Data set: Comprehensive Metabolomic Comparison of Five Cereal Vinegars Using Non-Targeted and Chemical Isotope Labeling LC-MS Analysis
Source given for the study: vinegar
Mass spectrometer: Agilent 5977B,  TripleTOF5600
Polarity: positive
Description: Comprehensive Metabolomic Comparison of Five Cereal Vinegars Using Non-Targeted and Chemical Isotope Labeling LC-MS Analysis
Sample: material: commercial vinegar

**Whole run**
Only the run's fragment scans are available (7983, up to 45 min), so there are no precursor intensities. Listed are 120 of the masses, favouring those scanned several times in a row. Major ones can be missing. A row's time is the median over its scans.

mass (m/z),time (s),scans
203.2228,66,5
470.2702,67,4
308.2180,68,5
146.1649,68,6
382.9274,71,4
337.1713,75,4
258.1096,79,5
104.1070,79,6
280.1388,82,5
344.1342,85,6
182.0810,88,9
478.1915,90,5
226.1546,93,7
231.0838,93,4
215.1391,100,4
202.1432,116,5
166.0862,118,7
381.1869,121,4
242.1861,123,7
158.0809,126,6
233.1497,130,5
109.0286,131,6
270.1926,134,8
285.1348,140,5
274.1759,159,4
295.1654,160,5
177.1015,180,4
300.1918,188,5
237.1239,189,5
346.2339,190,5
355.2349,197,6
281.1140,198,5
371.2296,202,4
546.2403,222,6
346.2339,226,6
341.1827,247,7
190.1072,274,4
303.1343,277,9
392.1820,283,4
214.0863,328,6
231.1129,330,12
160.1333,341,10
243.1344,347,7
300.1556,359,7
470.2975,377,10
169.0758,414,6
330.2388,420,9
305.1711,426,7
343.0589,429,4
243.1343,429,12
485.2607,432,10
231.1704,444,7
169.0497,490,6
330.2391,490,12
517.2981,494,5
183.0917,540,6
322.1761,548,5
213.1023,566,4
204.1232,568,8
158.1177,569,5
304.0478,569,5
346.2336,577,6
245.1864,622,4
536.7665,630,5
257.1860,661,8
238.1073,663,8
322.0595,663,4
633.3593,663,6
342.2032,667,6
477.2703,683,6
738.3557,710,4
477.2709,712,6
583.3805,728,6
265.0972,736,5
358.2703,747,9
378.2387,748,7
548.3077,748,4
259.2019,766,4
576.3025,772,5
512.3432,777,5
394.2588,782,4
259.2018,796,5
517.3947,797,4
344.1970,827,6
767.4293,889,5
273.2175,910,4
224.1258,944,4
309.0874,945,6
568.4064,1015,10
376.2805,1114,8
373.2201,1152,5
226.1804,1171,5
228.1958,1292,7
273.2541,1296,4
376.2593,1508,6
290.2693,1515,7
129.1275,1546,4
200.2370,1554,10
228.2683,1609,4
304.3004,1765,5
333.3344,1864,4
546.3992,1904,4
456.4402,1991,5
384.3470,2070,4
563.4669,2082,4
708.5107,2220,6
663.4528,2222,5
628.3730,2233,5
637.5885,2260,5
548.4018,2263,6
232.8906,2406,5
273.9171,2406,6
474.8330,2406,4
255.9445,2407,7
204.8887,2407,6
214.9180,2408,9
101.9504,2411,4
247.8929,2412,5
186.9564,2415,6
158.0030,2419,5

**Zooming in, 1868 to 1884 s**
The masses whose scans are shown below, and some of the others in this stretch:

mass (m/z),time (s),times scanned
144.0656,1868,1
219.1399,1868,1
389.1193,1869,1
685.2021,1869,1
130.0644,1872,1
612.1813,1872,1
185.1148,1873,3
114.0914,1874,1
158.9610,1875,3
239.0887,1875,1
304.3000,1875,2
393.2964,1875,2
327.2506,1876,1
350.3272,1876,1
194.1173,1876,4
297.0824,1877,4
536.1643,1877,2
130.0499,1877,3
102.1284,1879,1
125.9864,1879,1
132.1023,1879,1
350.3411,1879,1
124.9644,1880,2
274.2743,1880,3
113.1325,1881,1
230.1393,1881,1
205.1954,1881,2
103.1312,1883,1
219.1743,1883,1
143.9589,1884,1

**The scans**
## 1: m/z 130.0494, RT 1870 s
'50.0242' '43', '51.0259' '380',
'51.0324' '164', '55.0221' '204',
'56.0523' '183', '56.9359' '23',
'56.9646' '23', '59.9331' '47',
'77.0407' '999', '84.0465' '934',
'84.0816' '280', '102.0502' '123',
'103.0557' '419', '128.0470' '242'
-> The ion is C5H8NO3+.

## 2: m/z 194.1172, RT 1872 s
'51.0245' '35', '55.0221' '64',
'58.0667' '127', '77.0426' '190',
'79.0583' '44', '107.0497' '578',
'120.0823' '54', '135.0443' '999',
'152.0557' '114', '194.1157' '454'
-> Tentative composition C11H16NO2+. The call may need more than this one scan. Confidence 0.64.
Annotated peaks:
- m/z 194.1157 C11H16NO2+ precursor
- m/z 135.0443 C8H7O2+
- m/z 107.0497 C7H7O+

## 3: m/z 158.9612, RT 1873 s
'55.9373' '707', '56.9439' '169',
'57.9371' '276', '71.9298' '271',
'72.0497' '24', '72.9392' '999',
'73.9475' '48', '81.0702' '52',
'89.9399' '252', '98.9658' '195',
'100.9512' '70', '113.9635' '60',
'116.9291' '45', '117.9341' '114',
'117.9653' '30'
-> Likely inorganic or metal-containing ion. Confidence 0.80.

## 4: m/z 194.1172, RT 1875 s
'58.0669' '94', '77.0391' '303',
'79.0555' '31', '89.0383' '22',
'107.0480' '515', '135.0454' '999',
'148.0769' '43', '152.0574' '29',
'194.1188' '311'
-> The ion is C11H16NO2+. Confidence 1.00.
Annotated peaks:
- m/z 194.1188 C11H16NO2+ precursor
- m/z 148.0769 C9H10NO+
- m/z 135.0454 C8H7O2+
- m/z 77.0391 C6H5+

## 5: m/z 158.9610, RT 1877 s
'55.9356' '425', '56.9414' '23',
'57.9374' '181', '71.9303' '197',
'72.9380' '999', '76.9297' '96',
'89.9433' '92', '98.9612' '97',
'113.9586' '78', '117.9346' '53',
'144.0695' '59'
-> Likely inorganic or metal-containing ion. Confidence 0.80.

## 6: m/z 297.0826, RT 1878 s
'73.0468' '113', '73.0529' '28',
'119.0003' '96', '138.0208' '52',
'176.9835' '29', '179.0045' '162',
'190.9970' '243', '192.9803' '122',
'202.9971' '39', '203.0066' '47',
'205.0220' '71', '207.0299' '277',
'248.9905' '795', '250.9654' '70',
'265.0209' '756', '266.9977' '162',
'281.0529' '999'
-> Likely siloxane background ion. Confidence 0.95.

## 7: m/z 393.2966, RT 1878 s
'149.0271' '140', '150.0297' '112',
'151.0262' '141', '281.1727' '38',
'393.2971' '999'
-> Di(2-ethylhexyl) adipate, CCCCC(CC)COC(=O)CCCCC(=O)OCC(CC)CCCC; C22H42O4, [M+Na]+. No standard was run.

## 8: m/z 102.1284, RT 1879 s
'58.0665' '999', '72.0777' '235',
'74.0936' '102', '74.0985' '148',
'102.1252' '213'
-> Tentative composition C6H16N+. This scan alone may not settle the call.

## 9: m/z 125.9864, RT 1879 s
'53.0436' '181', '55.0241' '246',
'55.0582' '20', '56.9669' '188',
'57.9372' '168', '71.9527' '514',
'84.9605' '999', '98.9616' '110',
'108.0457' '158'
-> Likely inorganic or metal-containing ion. Confidence 0.80.

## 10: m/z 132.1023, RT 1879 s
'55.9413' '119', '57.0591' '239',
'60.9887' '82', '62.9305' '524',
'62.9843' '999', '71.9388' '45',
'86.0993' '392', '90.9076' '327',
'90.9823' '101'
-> The ion is C6H14NO2+. Much of the strong signal is not assigned to this ion.

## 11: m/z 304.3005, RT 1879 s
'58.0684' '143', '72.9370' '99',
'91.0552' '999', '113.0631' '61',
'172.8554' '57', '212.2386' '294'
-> Tentative formulas, best first: C21H38N+ 0.72. Assuming C21H38N+: fragment formulas: 212.2386 C14H30N+, 91.0552 C7H7+.

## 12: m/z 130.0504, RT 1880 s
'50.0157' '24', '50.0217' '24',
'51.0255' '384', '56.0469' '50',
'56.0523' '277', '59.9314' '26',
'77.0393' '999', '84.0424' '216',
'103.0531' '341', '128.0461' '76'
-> The ion is C5H8NO3+. Much of the strong signal is not assigned to this ion.

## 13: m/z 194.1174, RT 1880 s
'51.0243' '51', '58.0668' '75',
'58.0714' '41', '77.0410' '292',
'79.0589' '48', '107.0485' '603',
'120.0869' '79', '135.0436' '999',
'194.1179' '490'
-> The ion is C11H16NO2+. Confidence 1.00.
Annotated peaks:
- m/z 194.1179 C11H16NO2+ precursor
- m/z 135.0436 C8H7O2+
- m/z 107.0485 C7H7O+

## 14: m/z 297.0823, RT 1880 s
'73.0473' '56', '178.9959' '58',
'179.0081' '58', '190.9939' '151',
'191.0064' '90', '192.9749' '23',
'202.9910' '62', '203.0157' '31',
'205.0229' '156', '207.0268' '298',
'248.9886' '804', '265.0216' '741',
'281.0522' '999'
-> Likely siloxane background ion. Confidence 0.95.

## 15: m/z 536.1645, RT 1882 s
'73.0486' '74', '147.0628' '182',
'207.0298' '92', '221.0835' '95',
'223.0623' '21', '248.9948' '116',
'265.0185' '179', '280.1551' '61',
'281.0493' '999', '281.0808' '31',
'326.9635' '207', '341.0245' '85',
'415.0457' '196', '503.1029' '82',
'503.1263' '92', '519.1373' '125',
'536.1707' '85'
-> Likely siloxane background ion. Confidence 0.95.

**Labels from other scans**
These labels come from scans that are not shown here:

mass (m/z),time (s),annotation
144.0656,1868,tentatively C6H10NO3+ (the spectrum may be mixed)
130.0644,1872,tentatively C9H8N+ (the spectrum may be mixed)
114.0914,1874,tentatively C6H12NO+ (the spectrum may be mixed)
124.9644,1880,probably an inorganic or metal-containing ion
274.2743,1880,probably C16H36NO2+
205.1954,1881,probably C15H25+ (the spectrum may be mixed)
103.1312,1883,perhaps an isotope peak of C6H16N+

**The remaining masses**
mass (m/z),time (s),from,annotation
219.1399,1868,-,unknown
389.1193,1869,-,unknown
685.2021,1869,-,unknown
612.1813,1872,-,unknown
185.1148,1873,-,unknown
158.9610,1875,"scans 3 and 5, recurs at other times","probably an inorganic or metal-containing ion (perhaps background, or a peak's tail)"
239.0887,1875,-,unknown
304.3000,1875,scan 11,unknown
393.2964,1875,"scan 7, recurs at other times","likely Di(2-ethylhexyl) adipate, C22H42O4 [M+Na]+, usually a lab contaminant (perhaps background, or a peak's tail)"
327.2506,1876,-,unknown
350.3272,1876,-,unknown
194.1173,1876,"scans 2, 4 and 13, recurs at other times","tentatively C11H16NO2+ (perhaps background, or a peak's tail)"
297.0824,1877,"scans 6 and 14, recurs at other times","probably a siloxane background ion (perhaps background, or a peak's tail)"
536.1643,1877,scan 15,probably a siloxane background ion
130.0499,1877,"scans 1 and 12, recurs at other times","probably C5H8NO3+ (perhaps background, or a peak's tail)"
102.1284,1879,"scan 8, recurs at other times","tentatively C6H16N+ (perhaps background, or a peak's tail)"
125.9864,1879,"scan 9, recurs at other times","probably an inorganic or metal-containing ion (perhaps background, or a peak's tail)"
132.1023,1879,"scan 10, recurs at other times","probably C6H14NO2+ (the spectrum may be mixed) (perhaps background, or a peak's tail)"
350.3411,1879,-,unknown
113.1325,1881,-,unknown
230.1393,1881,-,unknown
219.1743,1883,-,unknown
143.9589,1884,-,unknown